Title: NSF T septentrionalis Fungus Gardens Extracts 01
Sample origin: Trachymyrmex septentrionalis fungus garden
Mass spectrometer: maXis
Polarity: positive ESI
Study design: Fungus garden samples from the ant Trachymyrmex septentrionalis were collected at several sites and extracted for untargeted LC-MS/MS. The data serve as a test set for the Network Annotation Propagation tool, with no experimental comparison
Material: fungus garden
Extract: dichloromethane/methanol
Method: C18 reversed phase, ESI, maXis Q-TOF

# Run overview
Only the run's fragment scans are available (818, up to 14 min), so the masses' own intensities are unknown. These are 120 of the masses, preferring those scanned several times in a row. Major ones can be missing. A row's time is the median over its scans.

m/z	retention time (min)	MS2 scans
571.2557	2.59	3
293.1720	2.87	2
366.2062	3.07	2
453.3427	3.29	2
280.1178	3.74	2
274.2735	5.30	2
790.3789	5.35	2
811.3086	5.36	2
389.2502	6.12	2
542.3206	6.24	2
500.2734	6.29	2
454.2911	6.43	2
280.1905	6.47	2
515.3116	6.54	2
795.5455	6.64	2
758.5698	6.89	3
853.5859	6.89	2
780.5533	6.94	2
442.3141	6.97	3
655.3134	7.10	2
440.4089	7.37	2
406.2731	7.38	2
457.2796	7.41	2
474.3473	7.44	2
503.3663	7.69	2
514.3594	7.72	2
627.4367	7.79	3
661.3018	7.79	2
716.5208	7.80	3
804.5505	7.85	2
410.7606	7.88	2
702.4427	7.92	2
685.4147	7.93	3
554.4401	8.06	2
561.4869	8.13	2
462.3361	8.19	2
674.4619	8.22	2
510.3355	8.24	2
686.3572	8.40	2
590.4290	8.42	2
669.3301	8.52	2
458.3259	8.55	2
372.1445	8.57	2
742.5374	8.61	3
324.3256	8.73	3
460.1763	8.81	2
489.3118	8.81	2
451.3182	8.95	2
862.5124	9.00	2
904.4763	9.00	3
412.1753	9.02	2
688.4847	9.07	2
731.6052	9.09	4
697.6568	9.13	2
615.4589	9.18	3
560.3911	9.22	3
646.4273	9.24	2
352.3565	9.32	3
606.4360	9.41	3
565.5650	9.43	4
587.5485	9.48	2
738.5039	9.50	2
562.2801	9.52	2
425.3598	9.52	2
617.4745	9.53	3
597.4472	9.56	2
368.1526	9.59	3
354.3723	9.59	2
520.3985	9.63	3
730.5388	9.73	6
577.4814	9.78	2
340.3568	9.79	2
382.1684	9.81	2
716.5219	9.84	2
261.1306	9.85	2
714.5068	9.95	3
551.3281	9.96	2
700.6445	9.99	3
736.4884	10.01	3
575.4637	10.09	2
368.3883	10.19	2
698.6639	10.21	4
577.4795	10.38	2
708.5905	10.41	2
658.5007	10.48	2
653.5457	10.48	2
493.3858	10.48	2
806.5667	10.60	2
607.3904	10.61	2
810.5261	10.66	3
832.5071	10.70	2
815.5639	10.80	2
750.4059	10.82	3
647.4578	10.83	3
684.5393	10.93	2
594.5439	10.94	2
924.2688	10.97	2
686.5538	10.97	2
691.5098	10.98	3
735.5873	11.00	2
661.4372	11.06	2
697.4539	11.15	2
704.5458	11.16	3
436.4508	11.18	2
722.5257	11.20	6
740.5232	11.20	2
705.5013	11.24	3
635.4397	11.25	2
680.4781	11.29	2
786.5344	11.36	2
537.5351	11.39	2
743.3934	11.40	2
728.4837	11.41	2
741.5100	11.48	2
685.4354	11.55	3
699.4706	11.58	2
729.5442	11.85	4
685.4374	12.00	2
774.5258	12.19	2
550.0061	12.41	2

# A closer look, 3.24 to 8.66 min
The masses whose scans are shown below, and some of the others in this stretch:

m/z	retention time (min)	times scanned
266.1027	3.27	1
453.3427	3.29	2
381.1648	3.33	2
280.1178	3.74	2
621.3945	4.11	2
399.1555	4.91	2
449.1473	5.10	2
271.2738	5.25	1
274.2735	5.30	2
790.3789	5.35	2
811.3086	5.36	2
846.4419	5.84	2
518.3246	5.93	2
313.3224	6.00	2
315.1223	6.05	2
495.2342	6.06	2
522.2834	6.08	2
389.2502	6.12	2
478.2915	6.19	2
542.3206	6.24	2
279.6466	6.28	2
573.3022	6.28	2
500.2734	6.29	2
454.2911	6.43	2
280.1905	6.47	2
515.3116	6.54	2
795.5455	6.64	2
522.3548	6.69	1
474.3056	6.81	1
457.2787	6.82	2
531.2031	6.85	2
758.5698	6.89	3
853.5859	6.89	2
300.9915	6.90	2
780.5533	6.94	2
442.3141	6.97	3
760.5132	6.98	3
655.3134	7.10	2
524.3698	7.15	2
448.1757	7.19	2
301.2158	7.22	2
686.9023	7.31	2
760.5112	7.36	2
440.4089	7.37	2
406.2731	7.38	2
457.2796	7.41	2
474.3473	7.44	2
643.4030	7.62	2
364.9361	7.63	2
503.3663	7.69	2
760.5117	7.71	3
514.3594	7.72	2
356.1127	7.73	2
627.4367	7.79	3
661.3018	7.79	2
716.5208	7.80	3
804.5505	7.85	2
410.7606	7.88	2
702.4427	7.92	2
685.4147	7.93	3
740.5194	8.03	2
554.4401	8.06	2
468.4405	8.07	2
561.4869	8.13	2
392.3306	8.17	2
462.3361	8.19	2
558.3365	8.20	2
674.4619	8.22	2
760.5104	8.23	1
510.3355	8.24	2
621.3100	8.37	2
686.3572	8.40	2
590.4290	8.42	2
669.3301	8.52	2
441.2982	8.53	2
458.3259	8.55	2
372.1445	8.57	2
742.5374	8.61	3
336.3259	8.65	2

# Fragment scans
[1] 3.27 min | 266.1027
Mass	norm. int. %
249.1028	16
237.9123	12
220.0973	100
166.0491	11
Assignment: Ion formula probably C13H16NO5+. (p = 0.64).
Peak assignments:
166.0491: C8H8NO3+ (C5H8O2 lost)
220.0973: C12H14NO3+ (CH2O2 lost)
Ranked candidates for C13H15NO5 [M+H]+:
COc1c2c(cc3c1C(C(=O)O)N(C)CC3)OCO2 (26%)
none of these (74%)

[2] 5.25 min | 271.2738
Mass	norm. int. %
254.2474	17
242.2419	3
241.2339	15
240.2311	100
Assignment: Ion C16H35N2O+, likely [M+H]+ of C16H34N2O; structure open. (p = 1.00).
Peak assignments:
240.2311: C15H30NO+ (CH5N lost)
254.2474: C16H32NO+ (NH3 lost)

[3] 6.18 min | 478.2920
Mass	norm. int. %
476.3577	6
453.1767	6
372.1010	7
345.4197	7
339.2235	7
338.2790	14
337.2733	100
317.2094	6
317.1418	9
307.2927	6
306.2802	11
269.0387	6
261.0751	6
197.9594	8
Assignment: Lipid: LPE 18:2 (C23H44NO7P, [M+H]+).
Peak assignments:
306.2802: C20H36NO+ (C3H9O6P lost)
317.2094: C20H29O3+
337.2733: C21H37O3+ (C2H8NO4P lost)

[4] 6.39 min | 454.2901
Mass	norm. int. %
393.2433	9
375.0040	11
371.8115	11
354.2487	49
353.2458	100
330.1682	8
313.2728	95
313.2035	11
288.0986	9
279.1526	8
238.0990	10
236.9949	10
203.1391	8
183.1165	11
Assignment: LPE 16:0, C21H44NO7P, [M+H]+; lysophosphatidylethanolamine by its class-specific fragments. Branching and the place of the chain on the backbone are not determined.
Peak assignments:
183.1165: C14H15+
313.2728: C19H37O3+ (C2H8NO4P lost)
330.1682: C12H29NO7P+ (C9H16 lost)
353.2458: C17H38O5P+ (C4H7NO2 lost)

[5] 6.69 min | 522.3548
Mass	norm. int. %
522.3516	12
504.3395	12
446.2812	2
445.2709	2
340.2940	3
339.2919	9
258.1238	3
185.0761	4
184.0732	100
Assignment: Ion formula C26H53NO7P+; adduct and structure open. (p = 0.99). Class: Glycerophospholipids.
Peak assignments:
184.0732: C5H15NO4P+
522.3516: precursor

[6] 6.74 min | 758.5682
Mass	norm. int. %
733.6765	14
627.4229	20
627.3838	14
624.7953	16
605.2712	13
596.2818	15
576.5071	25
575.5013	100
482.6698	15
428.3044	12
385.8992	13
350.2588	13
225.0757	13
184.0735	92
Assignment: [M+H]+ of PC 34:2, C42H80NO8P (rule-based lipid annotation).
Peak assignments:
184.0735: C5H15NO4P+
225.0757: C11H13O5+
575.5013: C37H67O4+ (C5H14NO4P lost)
627.4229: C34H62NO7P+•

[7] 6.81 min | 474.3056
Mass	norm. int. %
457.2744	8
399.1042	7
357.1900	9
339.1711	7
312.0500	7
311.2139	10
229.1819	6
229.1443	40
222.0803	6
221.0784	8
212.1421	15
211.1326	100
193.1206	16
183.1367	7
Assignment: Ion formula C24H44NO8+; adduct and structure open. (p = 0.93).
Peak assignments:
211.1326: C12H19O3+
229.1443: C12H21O4+
357.1900: C18H29O7+ (C6H15NO lost)
Ranked candidates for C24H40O8 [M+NH4]+:
1,4,15,18-tetraoxacyclooctacosane-5,14,19,28-tetrone, O=C1CCCCCCCCC(=O)OCCOC(=O)CCCCCCCCC(=O)OCCO1 (18%)
CCCCCCC(O)C=CC(=O)OC1C(C)CC(C)(C(OC(C)=O)C(C)C(=O)O)OC1C (in silico) (3%)
none of these (79%)

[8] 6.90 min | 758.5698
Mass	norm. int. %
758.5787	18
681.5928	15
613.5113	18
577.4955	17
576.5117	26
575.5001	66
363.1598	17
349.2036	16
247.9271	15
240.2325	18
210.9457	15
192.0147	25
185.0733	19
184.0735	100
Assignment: PC 34:2, C42H80NO8P, [M+H]+; phosphatidylcholine by its class-specific fragments.
Peak assignments:
184.0735: C5H15NO4P+
240.2325: C15H30NO+
349.2036: C23H27NO2+•
575.5001: C37H67O4+ (C5H14NO4P lost)

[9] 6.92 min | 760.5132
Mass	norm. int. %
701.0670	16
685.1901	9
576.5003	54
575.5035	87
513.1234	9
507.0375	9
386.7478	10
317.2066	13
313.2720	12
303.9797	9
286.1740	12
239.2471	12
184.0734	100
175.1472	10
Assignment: Lipid: PS 34:2 (C40H74NO10P, [M+H]+).
Peak assignments:
175.1472: C13H19+
313.2720: C19H37O3+
575.5035: C37H67O4+ (C3H8NO6P lost)
576.5003: C36H66NO4+ (C4H9O6P lost)

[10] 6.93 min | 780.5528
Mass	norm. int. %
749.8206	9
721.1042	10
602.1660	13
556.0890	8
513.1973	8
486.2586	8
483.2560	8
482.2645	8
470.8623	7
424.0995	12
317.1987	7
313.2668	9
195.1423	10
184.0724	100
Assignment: Comes out with scan 6, and together they fit one molecule, C42H80NO8P, as [M+H]+ there and [M+Na]+ here. Without that clue: phosphatidylcholine; PC 36:5; C44H78NO8P; [M+H]+. Sum composition; the individual chains are not resolved.
Peak assignments:
184.0724: C5H15NO4P+
482.2645: C25H41NO6P+

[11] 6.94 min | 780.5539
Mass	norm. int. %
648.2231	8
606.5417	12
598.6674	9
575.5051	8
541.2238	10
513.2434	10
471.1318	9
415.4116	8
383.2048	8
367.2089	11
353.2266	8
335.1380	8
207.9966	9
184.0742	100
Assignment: This mass peaks at the same time as that of scan 6, and the two masses fit one molecule, C42H80NO8P, as [M+H]+ there and [M+Na]+ here. From this scan alone: Level 3: PC 36:5 | C44H78NO8P | [M+H]+. Only the total of carbons and double bonds is known.
Peak assignments:
353.2266: C27H29+

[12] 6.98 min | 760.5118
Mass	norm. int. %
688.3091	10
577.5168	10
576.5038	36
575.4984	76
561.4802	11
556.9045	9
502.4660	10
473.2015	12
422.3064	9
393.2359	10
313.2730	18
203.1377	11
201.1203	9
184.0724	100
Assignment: phosphatidylserine; PS 34:2; C40H74NO10P; [M+H]+. Only the total of carbons and double bonds is known.
Peak assignments:
313.2730: C19H37O3+
577.5168: C37H69O4+ (C3H6NO6P lost)

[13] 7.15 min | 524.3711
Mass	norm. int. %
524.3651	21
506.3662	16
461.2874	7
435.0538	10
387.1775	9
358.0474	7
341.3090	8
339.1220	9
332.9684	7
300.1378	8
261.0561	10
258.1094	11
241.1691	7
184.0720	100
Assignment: Ion formula C26H55NO7P+; adduct and structure open. (p = 1.00). Class: Glycerophospholipids.
Peak assignments:
258.1094: C8H21NO6P+
524.3651: precursor

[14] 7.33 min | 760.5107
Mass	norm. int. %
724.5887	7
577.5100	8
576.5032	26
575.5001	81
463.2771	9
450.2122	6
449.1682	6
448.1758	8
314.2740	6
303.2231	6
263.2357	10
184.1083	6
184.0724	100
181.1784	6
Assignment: Fragments are those of a phosphatidylserine. Mass fits PS 34:2, C40H74NO10P, as [M+H]+. Only the total of carbons and double bonds is known.
Peak assignments:
263.2357: C18H31O+
575.5001: C37H67O4+ (C3H8NO6P lost)

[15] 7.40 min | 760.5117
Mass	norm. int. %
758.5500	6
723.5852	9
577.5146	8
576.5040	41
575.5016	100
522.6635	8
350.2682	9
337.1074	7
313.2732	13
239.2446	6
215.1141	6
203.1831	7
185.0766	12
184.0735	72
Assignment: Lipid: PS 34:2 (C40H74NO10P, [M+H]+). Only the total of carbons and double bonds is known.
Peak assignments:
313.2732: C19H37O3+
337.1074: C20H17O5+
350.2682: C21H36NO3+
575.5016: C37H67O4+ (C3H8NO6P lost)

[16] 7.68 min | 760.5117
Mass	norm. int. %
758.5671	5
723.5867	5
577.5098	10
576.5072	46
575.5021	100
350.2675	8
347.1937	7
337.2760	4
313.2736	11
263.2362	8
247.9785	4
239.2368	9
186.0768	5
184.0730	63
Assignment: PS 34:2, C40H74NO10P, [M+H]+; phosphatidylserine by its class-specific fragments.
Peak assignments:
239.2368: C16H31O+
263.2362: C18H31O+
313.2736: C19H37O3+
350.2675: C21H36NO3+
575.5021: C37H67O4+ (C3H8NO6P lost)

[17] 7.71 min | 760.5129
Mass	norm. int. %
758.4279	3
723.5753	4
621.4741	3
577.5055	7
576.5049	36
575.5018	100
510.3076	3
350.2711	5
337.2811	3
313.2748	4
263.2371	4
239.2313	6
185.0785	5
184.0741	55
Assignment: phosphatidylserine; PS 34:2; C40H74NO10P; [M+H]+. Only the total of carbons and double bonds is known.
Peak assignments:
575.5018: C37H67O4+ (C3H8NO6P lost)

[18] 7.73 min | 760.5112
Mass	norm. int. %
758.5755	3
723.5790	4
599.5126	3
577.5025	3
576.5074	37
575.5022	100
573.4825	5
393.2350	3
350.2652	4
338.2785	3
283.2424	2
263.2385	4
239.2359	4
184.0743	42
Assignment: Lipid: PS 34:2 (C40H74NO10P, [M+H]+). Sum composition; the individual chains are not resolved.
Peak assignments:
239.2359: C16H31O+
575.5022: C37H67O4+ (C3H8NO6P lost)

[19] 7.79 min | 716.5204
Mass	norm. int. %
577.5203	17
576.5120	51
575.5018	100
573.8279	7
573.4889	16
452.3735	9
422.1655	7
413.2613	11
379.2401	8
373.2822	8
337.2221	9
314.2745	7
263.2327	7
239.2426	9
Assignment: Level 3: PE 34:2 | C39H74NO8P | [M+H]+. Sum composition; the individual chains are not resolved.
Peak assignments:
452.3735: C27H50NO4+
573.4889: C37H65O4+
575.5018: C37H67O4+ (C2H8NO4P lost)
576.5120: C33H71NO4P+ (C6H4O4 lost)
577.5203: C37H69O4+ (C2H6NO4P lost)

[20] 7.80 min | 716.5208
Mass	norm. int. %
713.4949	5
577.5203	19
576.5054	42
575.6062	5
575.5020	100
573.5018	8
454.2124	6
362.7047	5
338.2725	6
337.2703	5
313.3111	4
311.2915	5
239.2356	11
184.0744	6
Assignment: Ion formula C39H75NO8P+; adduct and structure open. (p = 0.99). Class: Glycerophospholipids.
Peak assignments:
239.2356: C16H31O+
313.3111: C20H41O2+
573.5018: C34H70O4P+ (C5H5NO4 lost)
575.5020: C37H67O4+ (C2H8NO4P lost)
577.5203: C37H69O4+ (C2H6NO4P lost)

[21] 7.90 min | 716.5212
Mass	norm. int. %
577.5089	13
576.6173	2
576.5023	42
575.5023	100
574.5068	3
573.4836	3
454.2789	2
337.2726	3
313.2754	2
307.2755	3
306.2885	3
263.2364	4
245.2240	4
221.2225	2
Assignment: Level 3: PE 34:2 | C39H74NO8P | [M+H]+. Sum composition; the individual chains are not resolved.
Peak assignments:
263.2364: C18H31O+
575.5023: C37H67O4+ (C2H8NO4P lost)

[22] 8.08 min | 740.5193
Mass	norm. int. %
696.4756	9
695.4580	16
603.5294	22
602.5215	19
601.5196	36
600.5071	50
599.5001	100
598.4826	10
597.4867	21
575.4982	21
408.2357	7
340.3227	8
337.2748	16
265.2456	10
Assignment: Lipid: PE 36:4 (C41H74NO8P, [M+H]+). Only the total of carbons and double bonds is known.
Peak assignments:
337.2748: C21H37O3+
599.5001: C39H67O4+ (C2H8NO4P lost)
601.5196: C39H69O4+ (C2H6NO4P lost)

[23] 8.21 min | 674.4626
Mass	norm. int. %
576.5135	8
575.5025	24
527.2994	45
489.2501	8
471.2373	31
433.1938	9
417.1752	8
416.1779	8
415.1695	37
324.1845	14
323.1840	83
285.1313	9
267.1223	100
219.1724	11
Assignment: Ion formula probably C39H64NO8+. Another ion of the same compound would help confirm this. (p = 0.82).
Peak assignments:
267.1223: C14H19O5+
323.1840: C18H27O5+
489.2501: C27H37O8+ (C12H27N lost)

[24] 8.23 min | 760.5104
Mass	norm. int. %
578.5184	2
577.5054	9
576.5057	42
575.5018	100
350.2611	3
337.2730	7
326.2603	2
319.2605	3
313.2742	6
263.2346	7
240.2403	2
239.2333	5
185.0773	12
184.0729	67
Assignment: PS 34:2, C40H74NO10P, [M+H]+; phosphatidylserine by its class-specific fragments. Only the total of carbons and double bonds is known.
Peak assignments:
313.2742: C19H37O3+
337.2730: C21H37O3+
575.5018: C37H67O4+ (C3H8NO6P lost)

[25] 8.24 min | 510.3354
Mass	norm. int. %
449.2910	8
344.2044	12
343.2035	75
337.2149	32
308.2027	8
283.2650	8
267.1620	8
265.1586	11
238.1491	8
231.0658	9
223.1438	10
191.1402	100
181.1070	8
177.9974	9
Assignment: Ion formula probably C35H44NO2+. A better scan would help confirm this.

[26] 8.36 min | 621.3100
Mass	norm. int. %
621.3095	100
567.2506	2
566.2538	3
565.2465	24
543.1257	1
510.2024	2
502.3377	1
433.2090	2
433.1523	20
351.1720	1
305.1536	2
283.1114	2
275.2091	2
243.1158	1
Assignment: Ion formula probably C33H51O7P2+. The call may need more than this one scan. (p = 0.60).
Peak assignments:
243.1158: C19H15+
283.1114: C21H15O+
305.1536: C21H21O2+
351.1720: C19H28O4P+
433.1523: C19H31O7P2+ (C14H20 lost)
565.2465: C29H43O7P2+ (C4H8 lost)
566.2538: C29H44O7P2+•
621.3095: precursor

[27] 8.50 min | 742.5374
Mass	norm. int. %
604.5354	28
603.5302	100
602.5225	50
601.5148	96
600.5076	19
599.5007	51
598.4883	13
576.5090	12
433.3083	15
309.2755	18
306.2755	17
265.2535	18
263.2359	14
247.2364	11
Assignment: Ion formula C41H77NO8P+; adduct and structure open. A better scan would help confirm this.

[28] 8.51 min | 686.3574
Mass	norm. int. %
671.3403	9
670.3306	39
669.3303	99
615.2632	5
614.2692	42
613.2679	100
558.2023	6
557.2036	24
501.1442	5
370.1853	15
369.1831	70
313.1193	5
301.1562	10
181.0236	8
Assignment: Ion C34H58NO9P2+, likely [M+NH4]+ of C34H54O9P2; structure open. (p = 0.75).
Peak assignments:
301.1562: C15H26O4P+
313.1193: C15H22O5P+
501.1442: C22H31O9P2+ (C12H27N lost)
557.2036: C26H39O9P2+ (C8H19N lost)
558.2023: C25H38NO9P2+ (C9H20 lost)
613.2679: C30H47O9P2+ (C4H11N lost)
669.3303: C34H55O9P2+ (NH3 lost)

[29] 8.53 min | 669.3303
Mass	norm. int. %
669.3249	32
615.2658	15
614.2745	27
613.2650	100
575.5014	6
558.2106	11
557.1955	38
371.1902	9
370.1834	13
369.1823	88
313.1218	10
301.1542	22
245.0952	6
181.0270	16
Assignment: Ion formula probably C34H55O9P2+. Another ion of the same compound would help confirm this.

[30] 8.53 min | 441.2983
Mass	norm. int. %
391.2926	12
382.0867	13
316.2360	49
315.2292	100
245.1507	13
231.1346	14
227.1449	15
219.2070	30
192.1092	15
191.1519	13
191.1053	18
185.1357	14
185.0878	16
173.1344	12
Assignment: Ion formula probably C28H41O4+. A better scan would help confirm this. Much of the strong signal is not assigned to this ion.

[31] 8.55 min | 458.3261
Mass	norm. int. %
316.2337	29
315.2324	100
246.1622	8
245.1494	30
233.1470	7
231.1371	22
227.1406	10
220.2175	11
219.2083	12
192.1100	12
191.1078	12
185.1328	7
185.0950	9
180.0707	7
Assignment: Ion formula probably C28H44NO4+. A better scan would help confirm this. (p = 0.80).
Peak assignments:
185.0950: C13H13O+
185.1328: C14H17+
231.1371: C15H19O2+
315.2324: C21H31O2+ (C7H13NO2 lost)
Ranked candidates for C28H40O4 [M+NH4]+:
Jiangxienone, CC(C)C(C)C=CC(C)C1CCC2C(=CC(=O)OC3(C)CCC=CC3=O)C(=O)CCC21C (14%)
none of these (86%)

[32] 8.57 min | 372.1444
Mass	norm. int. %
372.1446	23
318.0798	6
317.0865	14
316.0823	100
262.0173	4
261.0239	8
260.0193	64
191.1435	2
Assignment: Ion C21H26NOS2+, likely [M+H]+ of C21H25NOS2; structure open. (p = 0.93). Class: Benzothiazoles.
Peak assignments:
260.0193: C13H10NOS2+ (C8H16 lost)
316.0823: C17H18NOS2+ (C4H8 lost)
372.1446: precursor
Ranked candidates for C21H25NOS2 [M+H]+:
CC(C)(C)c1cc(Sc2nc3ccccc3s2)cc(C(C)(C)C)c1O (in silico) (19%)
CC(C)(C)c1cc(Sc2nc3ccccc3s2)c(O)c(C(C)(C)C)c1 (in silico) (4%)
none of these (77%)

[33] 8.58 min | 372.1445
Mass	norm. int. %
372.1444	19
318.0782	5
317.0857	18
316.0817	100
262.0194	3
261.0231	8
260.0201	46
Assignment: Ion C21H26NOS2+, likely [M+H]+ of C21H25NOS2; structure open. (p = 0.93). Class: Benzothiazoles.
Peak assignments:
260.0201: C13H10NOS2+ (C8H16 lost)
316.0817: C17H18NOS2+ (C4H8 lost)
372.1444: precursor
Ranked candidates for C21H25NOS2 [M+H]+:
CC(C)(C)c1cc(Sc2nc3ccccc3s2)cc(C(C)(C)C)c1O (in silico) (19%)
CC(C)(C)c1cc(Sc2nc3ccccc3s2)c(O)c(C(C)(C)C)c1 (in silico) (4%)
none of these (77%)

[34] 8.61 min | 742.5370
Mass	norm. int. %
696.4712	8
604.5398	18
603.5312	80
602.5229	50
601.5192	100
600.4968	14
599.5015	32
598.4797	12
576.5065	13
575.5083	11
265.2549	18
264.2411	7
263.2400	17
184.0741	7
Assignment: Ion formula C41H77NO8P+; adduct and structure open. (p = 0.99). Class: Glycerophospholipids.
Peak assignments:
184.0741: C5H15NO4P+
575.5083: C40H65NO+•
599.5015: C39H67O4+
600.4968: C38H66NO4+
601.5192: C39H69O4+ (C2H8NO4P lost)
603.5312: C39H71O4+ (C2H6NO4P lost)

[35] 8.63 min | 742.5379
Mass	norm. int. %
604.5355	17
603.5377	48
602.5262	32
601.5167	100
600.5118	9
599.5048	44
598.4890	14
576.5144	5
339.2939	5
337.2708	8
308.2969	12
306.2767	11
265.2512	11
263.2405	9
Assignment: PE 36:3, C41H76NO8P, [M+H]+; phosphatidylethanolamine by its class-specific fragments.
Peak assignments:
265.2512: C18H33O+
576.5144: C40H66NO+
599.5048: C39H67O4+
600.5118: C35H71NO4P+ (C6H6O4 lost)
601.5167: C39H69O4+ (C2H8NO4P lost)
602.5262: C35H73NO4P+ (C6H4O4 lost)

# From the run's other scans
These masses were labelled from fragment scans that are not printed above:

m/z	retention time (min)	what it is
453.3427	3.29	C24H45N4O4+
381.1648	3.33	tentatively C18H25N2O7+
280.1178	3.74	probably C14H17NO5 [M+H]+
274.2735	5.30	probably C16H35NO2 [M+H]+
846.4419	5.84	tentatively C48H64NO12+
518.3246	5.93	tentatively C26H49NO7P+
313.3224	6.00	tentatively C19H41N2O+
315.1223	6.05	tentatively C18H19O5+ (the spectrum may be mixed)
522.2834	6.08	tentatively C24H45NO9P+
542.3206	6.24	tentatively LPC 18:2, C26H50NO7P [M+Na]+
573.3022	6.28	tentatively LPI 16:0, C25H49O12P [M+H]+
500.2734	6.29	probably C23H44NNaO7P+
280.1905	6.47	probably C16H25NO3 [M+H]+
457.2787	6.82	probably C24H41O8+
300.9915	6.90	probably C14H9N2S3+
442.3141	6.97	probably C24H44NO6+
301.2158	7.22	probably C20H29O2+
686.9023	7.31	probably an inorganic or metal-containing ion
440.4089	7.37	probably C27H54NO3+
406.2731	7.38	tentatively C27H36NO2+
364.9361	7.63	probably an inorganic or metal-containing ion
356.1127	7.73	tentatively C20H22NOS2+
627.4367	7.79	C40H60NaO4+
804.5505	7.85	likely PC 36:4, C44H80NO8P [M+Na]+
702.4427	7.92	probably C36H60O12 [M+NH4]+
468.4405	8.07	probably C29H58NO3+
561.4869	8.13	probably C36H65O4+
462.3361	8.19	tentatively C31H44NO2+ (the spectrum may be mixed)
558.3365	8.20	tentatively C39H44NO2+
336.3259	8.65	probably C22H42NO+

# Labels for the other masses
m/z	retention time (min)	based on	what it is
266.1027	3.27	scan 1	tentatively C13H16NO5+
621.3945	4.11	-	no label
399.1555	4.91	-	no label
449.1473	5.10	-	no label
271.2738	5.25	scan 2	probably C16H34N2O [M+H]+
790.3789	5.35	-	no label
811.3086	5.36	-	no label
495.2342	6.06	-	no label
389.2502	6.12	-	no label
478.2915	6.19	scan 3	LPE 18:2, C23H44NO7P [M+H]+
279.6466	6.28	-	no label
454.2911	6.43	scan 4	LPE 16:0, C21H44NO7P [M+H]+
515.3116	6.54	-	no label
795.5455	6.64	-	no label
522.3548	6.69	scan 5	C26H53NO7P+
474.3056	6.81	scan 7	C24H44NO8+
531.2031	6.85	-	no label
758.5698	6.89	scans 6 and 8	PC 34:2, C42H80NO8P [M+H]+
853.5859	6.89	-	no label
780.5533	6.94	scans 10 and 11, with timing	PC 36:5, C44H78NO8P [M+H]+, though it may just be [M+Na]+ of the molecule that gives 758.5698 (PC 34:2)
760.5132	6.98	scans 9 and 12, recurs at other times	PS 34:2, C40H74NO10P [M+H]+ (perhaps background, or a peak's tail)
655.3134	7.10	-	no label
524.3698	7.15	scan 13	C26H55NO7P+
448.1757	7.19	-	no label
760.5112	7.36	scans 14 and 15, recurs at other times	PS 34:2, C40H74NO10P [M+H]+ (perhaps background, or a peak's tail)
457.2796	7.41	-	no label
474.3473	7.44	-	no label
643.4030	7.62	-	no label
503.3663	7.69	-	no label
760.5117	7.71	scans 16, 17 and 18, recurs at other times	PS 34:2, C40H74NO10P [M+H]+ (perhaps background, or a peak's tail)
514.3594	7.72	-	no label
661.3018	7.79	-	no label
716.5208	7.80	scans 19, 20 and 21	PE 34:2, C39H74NO8P [M+H]+
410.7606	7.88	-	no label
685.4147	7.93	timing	probably [M+H]+ of the molecule that gives 702.4427 (C36H60O12)
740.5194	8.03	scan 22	PE 36:4, C41H74NO8P [M+H]+
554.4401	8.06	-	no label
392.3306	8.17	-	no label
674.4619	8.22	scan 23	tentatively C39H64NO8+
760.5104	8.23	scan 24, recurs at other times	PS 34:2, C40H74NO10P [M+H]+ (perhaps background, or a peak's tail)
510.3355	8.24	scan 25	tentatively C35H44NO2+
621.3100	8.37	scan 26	tentatively C33H51O7P2+
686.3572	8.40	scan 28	probably C34H54O9P2 [M+NH4]+
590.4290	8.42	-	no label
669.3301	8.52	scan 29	tentatively C34H55O9P2+
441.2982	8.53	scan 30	tentatively C28H41O4+ (the spectrum may be mixed)
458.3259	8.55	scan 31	tentatively C28H44NO4+
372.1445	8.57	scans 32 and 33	probably C21H25NOS2 [M+H]+
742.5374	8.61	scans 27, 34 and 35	PE 36:3, C41H76NO8P [M+H]+

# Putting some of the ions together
- At 7.92 min, 2 masses probably come from one molecule, C36H60O12: 702.4427 [M+NH4]+ and 685.4147 [M+H]+.